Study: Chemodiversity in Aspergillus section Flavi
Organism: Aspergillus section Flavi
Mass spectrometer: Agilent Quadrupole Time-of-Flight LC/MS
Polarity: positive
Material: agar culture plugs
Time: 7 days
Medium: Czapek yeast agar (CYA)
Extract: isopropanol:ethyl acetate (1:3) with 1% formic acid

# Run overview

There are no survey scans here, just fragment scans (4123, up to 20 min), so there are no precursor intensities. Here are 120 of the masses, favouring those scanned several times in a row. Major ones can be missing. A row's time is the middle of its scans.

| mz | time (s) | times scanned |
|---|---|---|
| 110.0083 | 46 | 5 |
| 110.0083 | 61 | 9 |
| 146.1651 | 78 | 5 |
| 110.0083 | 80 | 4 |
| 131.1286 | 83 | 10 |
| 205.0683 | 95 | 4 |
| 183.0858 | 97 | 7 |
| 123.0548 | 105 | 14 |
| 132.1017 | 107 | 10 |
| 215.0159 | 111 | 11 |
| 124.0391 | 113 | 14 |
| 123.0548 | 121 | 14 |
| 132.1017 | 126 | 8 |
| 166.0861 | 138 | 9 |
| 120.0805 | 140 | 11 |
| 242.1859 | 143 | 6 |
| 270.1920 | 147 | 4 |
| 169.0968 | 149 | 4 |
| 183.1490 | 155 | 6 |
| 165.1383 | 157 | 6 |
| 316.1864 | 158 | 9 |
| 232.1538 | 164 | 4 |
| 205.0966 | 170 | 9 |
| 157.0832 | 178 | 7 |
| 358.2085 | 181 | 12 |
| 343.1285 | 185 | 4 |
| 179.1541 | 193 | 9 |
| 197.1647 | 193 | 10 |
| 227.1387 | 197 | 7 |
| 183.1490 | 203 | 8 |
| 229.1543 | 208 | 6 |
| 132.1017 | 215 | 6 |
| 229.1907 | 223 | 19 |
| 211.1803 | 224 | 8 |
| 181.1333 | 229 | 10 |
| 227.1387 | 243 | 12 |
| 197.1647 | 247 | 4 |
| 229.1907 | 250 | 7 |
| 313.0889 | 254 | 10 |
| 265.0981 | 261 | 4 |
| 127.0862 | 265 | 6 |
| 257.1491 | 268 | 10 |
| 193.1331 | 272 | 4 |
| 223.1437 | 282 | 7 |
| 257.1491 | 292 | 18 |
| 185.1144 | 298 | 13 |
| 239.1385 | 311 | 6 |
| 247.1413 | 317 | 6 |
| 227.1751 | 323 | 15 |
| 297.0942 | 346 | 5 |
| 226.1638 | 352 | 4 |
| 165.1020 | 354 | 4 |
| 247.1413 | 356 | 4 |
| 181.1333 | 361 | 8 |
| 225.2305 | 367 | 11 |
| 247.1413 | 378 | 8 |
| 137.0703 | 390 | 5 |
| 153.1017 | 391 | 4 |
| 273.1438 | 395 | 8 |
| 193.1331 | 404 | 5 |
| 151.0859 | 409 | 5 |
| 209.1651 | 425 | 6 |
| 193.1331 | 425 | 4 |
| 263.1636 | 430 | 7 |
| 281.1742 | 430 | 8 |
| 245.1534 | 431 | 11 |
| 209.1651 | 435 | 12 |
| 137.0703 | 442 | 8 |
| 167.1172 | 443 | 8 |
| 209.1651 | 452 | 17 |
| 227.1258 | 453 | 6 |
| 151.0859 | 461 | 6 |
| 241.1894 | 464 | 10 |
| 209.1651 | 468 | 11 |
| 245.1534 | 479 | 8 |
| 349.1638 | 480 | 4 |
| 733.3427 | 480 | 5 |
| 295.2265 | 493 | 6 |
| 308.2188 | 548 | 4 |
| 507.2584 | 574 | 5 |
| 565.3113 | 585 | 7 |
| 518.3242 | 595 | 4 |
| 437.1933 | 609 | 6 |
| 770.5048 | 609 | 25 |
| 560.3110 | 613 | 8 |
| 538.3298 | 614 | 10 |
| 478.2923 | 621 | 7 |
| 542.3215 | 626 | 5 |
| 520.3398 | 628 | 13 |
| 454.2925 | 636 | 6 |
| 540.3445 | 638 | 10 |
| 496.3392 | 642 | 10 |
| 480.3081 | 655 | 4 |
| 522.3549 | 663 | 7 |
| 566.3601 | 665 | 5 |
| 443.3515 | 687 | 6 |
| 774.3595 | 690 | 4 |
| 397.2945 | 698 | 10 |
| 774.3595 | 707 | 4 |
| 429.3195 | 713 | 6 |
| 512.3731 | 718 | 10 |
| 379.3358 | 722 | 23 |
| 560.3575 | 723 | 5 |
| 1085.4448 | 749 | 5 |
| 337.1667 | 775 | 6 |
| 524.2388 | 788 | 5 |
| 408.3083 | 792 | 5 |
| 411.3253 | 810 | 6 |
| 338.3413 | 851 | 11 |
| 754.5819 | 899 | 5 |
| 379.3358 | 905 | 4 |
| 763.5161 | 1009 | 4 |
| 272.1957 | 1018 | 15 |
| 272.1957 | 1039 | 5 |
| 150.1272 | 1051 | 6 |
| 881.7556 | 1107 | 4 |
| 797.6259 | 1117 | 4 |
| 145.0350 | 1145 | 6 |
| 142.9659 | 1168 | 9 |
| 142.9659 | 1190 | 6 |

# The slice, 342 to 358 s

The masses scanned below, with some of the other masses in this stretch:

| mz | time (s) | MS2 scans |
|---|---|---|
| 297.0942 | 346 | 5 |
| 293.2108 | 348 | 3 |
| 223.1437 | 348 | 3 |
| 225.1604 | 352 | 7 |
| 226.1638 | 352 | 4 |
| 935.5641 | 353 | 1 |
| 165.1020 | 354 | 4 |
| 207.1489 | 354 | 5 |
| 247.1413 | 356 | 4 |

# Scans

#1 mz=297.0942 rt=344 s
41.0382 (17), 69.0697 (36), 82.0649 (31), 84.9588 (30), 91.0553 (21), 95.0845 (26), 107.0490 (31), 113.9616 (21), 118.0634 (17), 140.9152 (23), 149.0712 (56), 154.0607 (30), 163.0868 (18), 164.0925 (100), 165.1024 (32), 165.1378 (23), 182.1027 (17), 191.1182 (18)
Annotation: Ion formula probably C12H18NaO7+. This ion alone may not settle the call. Much of the strong signal is not assigned to this ion.

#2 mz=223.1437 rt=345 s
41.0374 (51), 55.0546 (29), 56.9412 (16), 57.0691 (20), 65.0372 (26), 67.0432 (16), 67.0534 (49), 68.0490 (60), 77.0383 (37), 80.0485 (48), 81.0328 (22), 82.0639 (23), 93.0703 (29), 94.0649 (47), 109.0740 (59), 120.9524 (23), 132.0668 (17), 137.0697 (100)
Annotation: Ion formula probably C12H19N2O2+. Estimated probability 0.82.
Peak assignments:
  137.0697 C7H9N2O+
  94.0649 C6H8N+
  93.0703 C7H9+
  81.0328 C5H5O+
  80.0485 C5H6N+
  77.0383 C6H5+
  68.0490 C4H6N+
  67.0534 C5H7+
  57.0691 C4H9+
  55.0546 C4H7+

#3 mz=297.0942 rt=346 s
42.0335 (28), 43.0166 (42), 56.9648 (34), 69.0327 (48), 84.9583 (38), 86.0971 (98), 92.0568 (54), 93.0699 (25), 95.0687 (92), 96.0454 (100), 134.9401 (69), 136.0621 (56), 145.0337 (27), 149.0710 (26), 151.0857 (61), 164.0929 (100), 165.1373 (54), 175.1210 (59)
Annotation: Low-mass fragments fit 93.0699 C7H9+, 42.0335 C2H4N+. Formula: undetermined. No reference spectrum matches.

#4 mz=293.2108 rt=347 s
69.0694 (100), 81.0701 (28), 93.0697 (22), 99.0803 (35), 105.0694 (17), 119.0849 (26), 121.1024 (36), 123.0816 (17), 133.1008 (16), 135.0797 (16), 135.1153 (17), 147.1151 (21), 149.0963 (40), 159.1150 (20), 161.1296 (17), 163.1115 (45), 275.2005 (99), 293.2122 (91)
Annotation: Ion formula C18H29O3+; adduct and structure open. Estimated probability 1.00.
Peak assignments:
  293.2122 C18H29O3+ precursor
  275.2005 C18H27O2+
  163.1115 C11H15O+
  149.0963 C10H13O+
  135.0797 C9H11O+
  133.1008 C10H13+
  119.0849 C9H11+
  105.0694 C8H9+
  99.0803 C6H11O+
  93.0697 C7H9+
  81.0701 C6H9+
  69.0694 C5H9+
Chance of each structure for C18H28O3 [M+H]+:
  FA 18:4+1O, CCC=CCC1C(=O)C=CC1CCCCCCCC(=O)O (0.08)
  11-[3-[(Z)-pent-2-enyl]oxiren-2-yl]undec-9-enoic acid, CCC=CCC1=C(CC=CCCCCCCCC(=O)O)O1 (0.03)
  not listed (0.89)

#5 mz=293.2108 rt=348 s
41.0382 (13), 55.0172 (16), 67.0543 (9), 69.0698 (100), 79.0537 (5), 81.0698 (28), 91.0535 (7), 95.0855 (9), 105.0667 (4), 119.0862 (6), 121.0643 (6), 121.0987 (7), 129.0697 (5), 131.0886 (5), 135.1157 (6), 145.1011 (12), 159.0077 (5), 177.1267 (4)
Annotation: Likely formula C18H28O3 ([M+H]+, ion C18H29O3+). Estimated probability 0.84.
Peak assignments:
  177.1267 C12H17O+
  145.1011 C11H13+
  135.1157 C10H15+
  129.0697 C10H9+
  121.0643 C8H9O+
  119.0862 C9H11+
  95.0855 C7H11+
  91.0535 C7H7+
  81.0698 C6H9+
  79.0537 C6H7+
  69.0698 C5H9+
  67.0543 C5H7+
  55.0172 C3H3O+
  41.0382 C3H5+

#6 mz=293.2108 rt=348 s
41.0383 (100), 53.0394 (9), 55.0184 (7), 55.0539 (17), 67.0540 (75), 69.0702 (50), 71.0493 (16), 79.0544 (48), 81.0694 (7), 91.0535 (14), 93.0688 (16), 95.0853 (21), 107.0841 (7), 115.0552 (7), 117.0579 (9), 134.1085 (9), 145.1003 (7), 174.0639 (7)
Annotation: Likely formula C18H28O3 ([M+H]+, ion C18H29O3+). Estimated probability 0.84.
Peak assignments:
  145.1003 C11H13+
  95.0853 C7H11+
  93.0688 C7H9+
  91.0535 C7H7+
  81.0694 C6H9+
  79.0544 C6H7+
  71.0493 C4H7O+
  69.0702 C5H9+
  67.0540 C5H7+
  55.0539 C4H7+
  55.0184 C3H3O+
  53.0394 C4H5+
  41.0383 C3H5+

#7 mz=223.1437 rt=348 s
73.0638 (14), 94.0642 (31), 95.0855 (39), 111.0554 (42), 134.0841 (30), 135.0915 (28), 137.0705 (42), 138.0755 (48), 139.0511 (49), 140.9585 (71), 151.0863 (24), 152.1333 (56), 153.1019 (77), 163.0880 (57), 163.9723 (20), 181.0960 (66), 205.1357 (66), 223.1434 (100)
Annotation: Ion formula C12H19N2O2+; adduct and structure open.

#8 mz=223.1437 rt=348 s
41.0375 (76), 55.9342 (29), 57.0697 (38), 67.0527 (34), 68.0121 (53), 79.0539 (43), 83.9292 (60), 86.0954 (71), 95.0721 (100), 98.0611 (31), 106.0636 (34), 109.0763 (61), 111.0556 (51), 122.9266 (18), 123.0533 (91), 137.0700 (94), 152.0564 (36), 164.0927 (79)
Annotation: Ion formula probably C12H19N2O2+. Estimated probability 0.88.
Peak assignments:
  137.0700 C7H9N2O+
  111.0556 C5H7N2O+
  109.0763 C6H9N2+
  86.0954 C5H12N+
  79.0539 C6H7+
  68.0121 C3H2NO+
  57.0697 C4H9+
  41.0375 C3H5+

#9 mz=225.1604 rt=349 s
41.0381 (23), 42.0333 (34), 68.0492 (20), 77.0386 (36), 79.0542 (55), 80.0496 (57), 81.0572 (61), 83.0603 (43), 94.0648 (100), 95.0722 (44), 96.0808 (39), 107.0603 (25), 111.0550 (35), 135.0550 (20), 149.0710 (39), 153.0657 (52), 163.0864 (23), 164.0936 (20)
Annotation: Ion formula C12H21N2O2+; adduct and structure open. Estimated probability 0.92. Class: Diazines.
Peak assignments:
  164.0936 C9H12N2O+•
  163.0864 C9H11N2O+
  153.0657 C7H9N2O2+
  111.0550 C5H7N2O+
  107.0603 C6H7N2+
  96.0808 C6H10N+
  94.0648 C6H8N+
  83.0603 C4H7N2+
  80.0496 C5H6N+
  79.0542 C6H7+
  77.0386 C6H5+
  68.0492 C4H6N+
  42.0333 C2H4N+
  41.0381 C3H5+

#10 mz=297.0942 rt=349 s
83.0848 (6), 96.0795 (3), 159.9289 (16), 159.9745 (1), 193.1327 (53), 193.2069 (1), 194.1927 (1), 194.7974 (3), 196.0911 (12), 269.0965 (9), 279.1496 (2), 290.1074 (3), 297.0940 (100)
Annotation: Ion formula probably C12H18NaO7+. This ion alone may not settle the call.

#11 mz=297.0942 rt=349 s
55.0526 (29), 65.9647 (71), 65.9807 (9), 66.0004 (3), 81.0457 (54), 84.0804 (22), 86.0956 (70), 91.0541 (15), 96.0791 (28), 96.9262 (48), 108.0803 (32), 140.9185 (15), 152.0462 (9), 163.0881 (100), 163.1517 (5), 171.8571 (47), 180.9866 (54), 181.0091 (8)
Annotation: Low-mass fragments fit 108.0803 C7H10N+, 91.0541 C7H7+, 86.0956 C5H12N+, 84.0804 C5H10N+. Formula: undetermined. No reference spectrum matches.

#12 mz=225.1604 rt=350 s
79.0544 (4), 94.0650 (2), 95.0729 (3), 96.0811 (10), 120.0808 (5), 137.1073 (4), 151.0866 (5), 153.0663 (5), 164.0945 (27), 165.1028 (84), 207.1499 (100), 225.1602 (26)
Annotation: Likely formula C12H20N2O2 ([M+H]+, ion C12H21N2O2+). Estimated probability 1.00. Class: Diazines.
Peak assignments:
  225.1602 C12H21N2O2+ precursor
  165.1028 C9H13N2O+
  164.0945 C9H12N2O+•
  153.0663 C7H9N2O2+
  151.0866 C8H11N2O+
  120.0808 C8H10N+
  96.0811 C6H10N+
  79.0544 C6H7+
Chance of each structure for C12H20N2O2 [M+H]+:
  6-(2-hydroxybutan-2-yl)-3-(2-methylpropyl)-1H-pyrazin-2-one, CCC(C)(O)c1cnc(CC(C)C)c(=O)[nH]1 (0.24)
  Neoaspergillic acid, CC(C)Cc1ncc(CC(C)C)[n+]([O-])c1O (0.05)
  Aspergillic acid, CCC(C)c1cnc(CC(C)C)c(=O)n1O (0.04)
  not listed (0.67)

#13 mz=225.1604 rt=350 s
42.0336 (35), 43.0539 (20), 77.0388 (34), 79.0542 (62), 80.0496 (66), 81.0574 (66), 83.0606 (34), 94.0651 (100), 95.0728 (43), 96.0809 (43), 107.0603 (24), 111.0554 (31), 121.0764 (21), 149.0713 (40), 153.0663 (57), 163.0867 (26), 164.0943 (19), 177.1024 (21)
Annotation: Ion formula C12H21N2O2+; adduct and structure open. Estimated probability 0.92. Class: Diazines.
Peak assignments:
  177.1024 C10H13N2O+
  164.0943 C9H12N2O+•
  163.0867 C9H11N2O+
  153.0663 C7H9N2O2+
  121.0764 C7H9N2+
  111.0554 C5H7N2O+
  107.0603 C6H7N2+
  96.0809 C6H10N+
  94.0651 C6H8N+
  83.0606 C4H7N2+
  80.0496 C5H6N+
  79.0542 C6H7+
  77.0388 C6H5+
  43.0539 C3H7+
  42.0336 C2H4N+

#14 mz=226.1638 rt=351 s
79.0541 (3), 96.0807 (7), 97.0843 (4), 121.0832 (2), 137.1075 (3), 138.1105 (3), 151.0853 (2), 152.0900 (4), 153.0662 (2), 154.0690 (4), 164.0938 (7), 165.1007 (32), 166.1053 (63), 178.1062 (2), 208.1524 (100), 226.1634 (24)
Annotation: Ion formula C12H21N2O2+; adduct and structure open. The selected precursor is its M+1 isotope peak.

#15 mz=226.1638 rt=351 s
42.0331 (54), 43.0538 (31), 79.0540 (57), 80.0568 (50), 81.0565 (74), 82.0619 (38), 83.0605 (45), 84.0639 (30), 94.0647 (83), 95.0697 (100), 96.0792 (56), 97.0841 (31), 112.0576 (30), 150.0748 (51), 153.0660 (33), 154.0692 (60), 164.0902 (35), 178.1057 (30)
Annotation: Ion formula probably C12H21N2O2+. The selected precursor is its M+1 isotope peak.

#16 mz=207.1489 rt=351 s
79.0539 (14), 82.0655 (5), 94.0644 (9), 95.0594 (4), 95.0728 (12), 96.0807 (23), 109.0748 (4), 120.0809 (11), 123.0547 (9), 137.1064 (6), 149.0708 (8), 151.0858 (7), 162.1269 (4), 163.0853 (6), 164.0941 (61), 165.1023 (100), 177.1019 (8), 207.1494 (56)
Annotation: Ion formula C12H19N2O+; adduct and structure open. Estimated probability 1.00.
Peak assignments:
  207.1494 C12H19N2O+ precursor
  177.1019 C10H13N2O+
  165.1023 C9H13N2O+
  164.0941 C9H12N2O+•
  163.0853 C9H11N2O+
  162.1269 C11H16N+
  151.0858 C8H11N2O+
  149.0708 C8H9N2O+
  137.1064 C8H13N2+
  123.0547 C6H7N2O+
  120.0809 C8H10N+
  109.0748 C6H9N2+
  96.0807 C6H10N+
  95.0594 C5H7N2+
  94.0644 C6H8N+
  82.0655 C5H8N+
  79.0539 C6H7+

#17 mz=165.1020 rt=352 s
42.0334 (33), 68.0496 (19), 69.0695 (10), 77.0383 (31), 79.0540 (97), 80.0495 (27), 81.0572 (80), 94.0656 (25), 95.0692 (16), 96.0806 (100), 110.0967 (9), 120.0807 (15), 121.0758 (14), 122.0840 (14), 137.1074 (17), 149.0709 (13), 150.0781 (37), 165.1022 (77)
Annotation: Likely formula C9H12N2O ([M+H]+, ion C9H13N2O+). Estimated probability 0.78.
Peak assignments:
  165.1022 C9H13N2O+ precursor
  150.0781 C8H10N2O+•
  149.0709 C8H9N2O+
  137.1074 C8H13N2+
  122.0840 C7H10N2+•
  121.0758 C7H9N2+
  120.0807 C8H10N+
  110.0967 C7H12N+
  96.0806 C6H10N+
  94.0656 C6H8N+
  80.0495 C5H6N+
  79.0540 C6H7+
  77.0383 C6H5+
  69.0695 C5H9+
  68.0496 C4H6N+
  42.0334 C2H4N+

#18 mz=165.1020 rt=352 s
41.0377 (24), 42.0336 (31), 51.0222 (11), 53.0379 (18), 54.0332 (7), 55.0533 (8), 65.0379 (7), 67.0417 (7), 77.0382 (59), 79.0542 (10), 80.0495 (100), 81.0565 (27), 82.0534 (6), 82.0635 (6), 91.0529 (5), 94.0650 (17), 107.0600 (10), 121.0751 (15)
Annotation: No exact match. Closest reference: 1,5,6,7-tetrahydro-4h-indol-4-one, O=C1CCCc2[nH]ccc21 ([M+H]+ 136.0757), shifted by +29.0265 (+CH3N). That gives C9H12N2O ([M+H]+). The scaffold is a hypothesis.
Peak assignments:
  121.0751 C7H9N2+
  107.0600 C6H7N2+
  94.0650 C6H8N+
  80.0495 C5H6N+
  79.0542 C6H7+
  77.0382 C6H5+
  65.0379 C5H5+
  53.0379 C4H5+
  51.0222 C4H3+
  41.0377 C3H5+

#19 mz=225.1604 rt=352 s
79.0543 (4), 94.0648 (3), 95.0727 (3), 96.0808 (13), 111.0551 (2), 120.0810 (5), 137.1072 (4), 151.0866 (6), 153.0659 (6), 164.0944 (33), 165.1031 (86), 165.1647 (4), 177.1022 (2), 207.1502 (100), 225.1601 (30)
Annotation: Likely formula C12H20N2O2 ([M+H]+, ion C12H21N2O2+).

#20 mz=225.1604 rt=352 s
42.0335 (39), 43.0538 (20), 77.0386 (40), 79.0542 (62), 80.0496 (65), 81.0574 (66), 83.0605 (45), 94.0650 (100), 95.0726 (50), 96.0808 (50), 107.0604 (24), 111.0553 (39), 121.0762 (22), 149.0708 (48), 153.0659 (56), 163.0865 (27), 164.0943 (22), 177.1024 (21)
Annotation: Ion formula C12H21N2O2+; adduct and structure open. Estimated probability 0.92. Class: Diazines.
Peak assignments:
  177.1024 C10H13N2O+
  164.0943 C9H12N2O+•
  163.0865 C9H11N2O+
  153.0659 C7H9N2O2+
  121.0762 C7H9N2+
  111.0553 C5H7N2O+
  107.0604 C6H7N2+
  96.0808 C6H10N+
  94.0650 C6H8N+
  83.0605 C4H7N2+
  80.0496 C5H6N+
  79.0542 C6H7+
  77.0386 C6H5+
  43.0538 C3H7+
  42.0335 C2H4N+

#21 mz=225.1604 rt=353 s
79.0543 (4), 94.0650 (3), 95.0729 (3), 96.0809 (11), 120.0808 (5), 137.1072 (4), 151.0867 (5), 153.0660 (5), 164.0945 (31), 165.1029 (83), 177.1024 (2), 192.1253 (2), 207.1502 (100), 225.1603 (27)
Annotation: Likely formula C12H20N2O2 ([M+H]+, ion C12H21N2O2+).

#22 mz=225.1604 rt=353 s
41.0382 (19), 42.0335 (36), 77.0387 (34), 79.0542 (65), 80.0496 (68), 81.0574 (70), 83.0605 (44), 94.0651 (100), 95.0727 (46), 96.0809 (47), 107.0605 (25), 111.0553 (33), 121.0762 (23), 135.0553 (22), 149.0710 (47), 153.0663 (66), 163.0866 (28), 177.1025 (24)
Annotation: Ion formula C12H21N2O2+; adduct and structure open. Estimated probability 0.92. Class: Diazines.
Peak assignments:
  177.1025 C10H13N2O+
  163.0866 C9H11N2O+
  153.0663 C7H9N2O2+
  121.0762 C7H9N2+
  111.0553 C5H7N2O+
  107.0605 C6H7N2+
  96.0809 C6H10N+
  94.0651 C6H8N+
  83.0605 C4H7N2+
  80.0496 C5H6N+
  79.0542 C6H7+
  77.0387 C6H5+
  42.0335 C2H4N+
  41.0382 C3H5+

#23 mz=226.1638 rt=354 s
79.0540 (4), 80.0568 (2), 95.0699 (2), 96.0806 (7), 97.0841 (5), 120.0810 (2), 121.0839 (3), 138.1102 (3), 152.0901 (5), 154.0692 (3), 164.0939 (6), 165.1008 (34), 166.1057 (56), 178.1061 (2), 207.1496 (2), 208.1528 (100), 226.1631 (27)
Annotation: Ion formula C12H21N2O2+; adduct and structure open. The selected precursor is its M+1 isotope peak.

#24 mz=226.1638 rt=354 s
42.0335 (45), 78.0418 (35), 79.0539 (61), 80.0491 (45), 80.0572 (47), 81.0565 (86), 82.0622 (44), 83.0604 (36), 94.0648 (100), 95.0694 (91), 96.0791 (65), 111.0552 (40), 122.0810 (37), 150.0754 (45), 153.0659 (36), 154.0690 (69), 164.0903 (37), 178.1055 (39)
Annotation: Ion formula probably C12H21N2O2+. The selected precursor is its M+1 isotope peak.

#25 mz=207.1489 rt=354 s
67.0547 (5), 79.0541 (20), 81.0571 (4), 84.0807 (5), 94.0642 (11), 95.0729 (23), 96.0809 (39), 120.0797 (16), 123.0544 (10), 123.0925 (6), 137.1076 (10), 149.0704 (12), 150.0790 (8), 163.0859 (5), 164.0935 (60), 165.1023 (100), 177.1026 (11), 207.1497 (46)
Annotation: Likely formula C12H18N2O ([M+H]+, ion C12H19N2O+). Estimated probability 0.93.
Peak assignments:
  207.1497 C12H19N2O+ precursor
  177.1026 C10H13N2O+
  165.1023 C9H13N2O+
  164.0935 C9H12N2O+•
  163.0859 C9H11N2O+
  149.0704 C8H9N2O+
  137.1076 C8H13N2+
  123.0544 C6H7N2O+
  120.0797 C8H10N+
  96.0809 C6H10N+
  94.0642 C6H8N+
  84.0807 C5H10N+
  79.0541 C6H7+
  67.0547 C5H7+
Chance of each structure for C12H18N2O [M+H]+:
  Monarubin A, C=C(CC)c1cnc(CC(C)C)c(=O)[nH]1 (0.14)
  not listed (0.86)

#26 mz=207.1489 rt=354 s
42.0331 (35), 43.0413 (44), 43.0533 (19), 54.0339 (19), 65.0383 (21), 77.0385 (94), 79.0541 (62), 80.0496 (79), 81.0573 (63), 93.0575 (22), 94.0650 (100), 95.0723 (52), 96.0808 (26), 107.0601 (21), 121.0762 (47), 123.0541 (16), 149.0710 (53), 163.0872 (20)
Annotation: Likely formula C12H18N2O ([M+H]+, ion C12H19N2O+). Estimated probability 0.93. Class: Diazines.
Peak assignments:
  149.0710 C8H9N2O+
  123.0541 C6H7N2O+
  121.0762 C7H9N2+
  107.0601 C6H7N2+
  96.0808 C6H10N+
  94.0650 C6H8N+
  93.0575 C6H7N+•
  80.0496 C5H6N+
  79.0541 C6H7+
  77.0385 C6H5+
  65.0383 C5H5+
  54.0339 C3H4N+
  43.0533 C3H7+
  42.0331 C2H4N+
Chance of each structure for C12H18N2O [M+H]+:
  Monarubin A, C=C(CC)c1cnc(CC(C)C)c(=O)[nH]1 (0.15)
  not listed (0.85)

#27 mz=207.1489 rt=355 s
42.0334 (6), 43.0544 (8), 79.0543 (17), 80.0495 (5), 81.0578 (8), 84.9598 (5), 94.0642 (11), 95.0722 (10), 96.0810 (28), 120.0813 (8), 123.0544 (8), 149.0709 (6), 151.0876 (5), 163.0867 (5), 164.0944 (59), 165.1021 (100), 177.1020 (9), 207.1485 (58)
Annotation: Likely formula C12H18N2O ([M+H]+, ion C12H19N2O+). Estimated probability 0.93.
Peak assignments:
  207.1485 C12H19N2O+ precursor
  177.1020 C10H13N2O+
  165.1021 C9H13N2O+
  164.0944 C9H12N2O+•
  163.0867 C9H11N2O+
  149.0709 C8H9N2O+
  123.0544 C6H7N2O+
  120.0813 C8H10N+
  96.0810 C6H10N+
  94.0642 C6H8N+
  80.0495 C5H6N+
  79.0543 C6H7+
  43.0544 C3H7+
  42.0334 C2H4N+
Chance of each structure for C12H18N2O [M+H]+:
  Monarubin A, C=C(CC)c1cnc(CC(C)C)c(=O)[nH]1 (0.14)
  not listed (0.86)

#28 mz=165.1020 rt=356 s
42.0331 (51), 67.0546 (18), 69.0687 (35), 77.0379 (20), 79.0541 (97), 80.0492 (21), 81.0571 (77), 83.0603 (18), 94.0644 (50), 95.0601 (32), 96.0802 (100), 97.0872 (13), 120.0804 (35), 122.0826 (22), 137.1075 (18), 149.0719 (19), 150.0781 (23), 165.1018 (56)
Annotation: Likely formula C9H12N2O ([M+H]+, ion C9H13N2O+). Estimated probability 0.78.
Peak assignments:
  165.1018 C9H13N2O+ precursor
  150.0781 C8H10N2O+•
  137.1075 C8H13N2+
  122.0826 C7H10N2+•
  120.0804 C8H10N+
  96.0802 C6H10N+
  95.0601 C5H7N2+
  94.0644 C6H8N+
  80.0492 C5H6N+
  79.0541 C6H7+
  77.0379 C6H5+
  67.0546 C5H7+
  42.0331 C2H4N+

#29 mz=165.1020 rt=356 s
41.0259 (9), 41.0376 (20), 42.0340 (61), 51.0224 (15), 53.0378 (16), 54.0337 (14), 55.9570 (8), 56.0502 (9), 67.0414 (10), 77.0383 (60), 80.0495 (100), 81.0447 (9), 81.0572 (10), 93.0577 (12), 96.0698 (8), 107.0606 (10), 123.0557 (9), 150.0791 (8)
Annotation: Likely formula C9H12N2O ([M+H]+, ion C9H13N2O+). Estimated probability 0.89.
Peak assignments:
  123.0557 C6H7N2O+
  107.0606 C6H7N2+
  93.0577 C6H7N+•
  81.0447 C4H5N2+
  80.0495 C5H6N+
  77.0383 C6H5+
  56.0502 C3H6N+
  54.0337 C3H4N+
  53.0378 C4H5+
  51.0224 C4H3+
  42.0340 C2H4N+
  41.0376 C3H5+

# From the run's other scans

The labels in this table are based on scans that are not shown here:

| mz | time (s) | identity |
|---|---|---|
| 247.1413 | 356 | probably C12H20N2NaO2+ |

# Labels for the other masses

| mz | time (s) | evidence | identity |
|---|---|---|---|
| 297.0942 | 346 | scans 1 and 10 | tentatively C12H18NaO7+ (the spectrum may be mixed) |
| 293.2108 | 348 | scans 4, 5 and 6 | probably C18H28O3 [M+H]+ |
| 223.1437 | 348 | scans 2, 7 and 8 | tentatively C12H19N2O2+ |
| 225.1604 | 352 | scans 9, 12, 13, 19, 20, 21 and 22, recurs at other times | probably C12H20N2O2 [M+H]+ (perhaps background, or a peak's tail) |
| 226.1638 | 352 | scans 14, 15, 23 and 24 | perhaps an isotope peak of C12H21N2O2+ |
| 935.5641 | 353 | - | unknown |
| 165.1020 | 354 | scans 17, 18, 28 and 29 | probably C9H12N2O [M+H]+ |
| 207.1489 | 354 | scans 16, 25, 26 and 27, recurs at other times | probably C12H18N2O [M+H]+ (perhaps background, or a peak's tail) |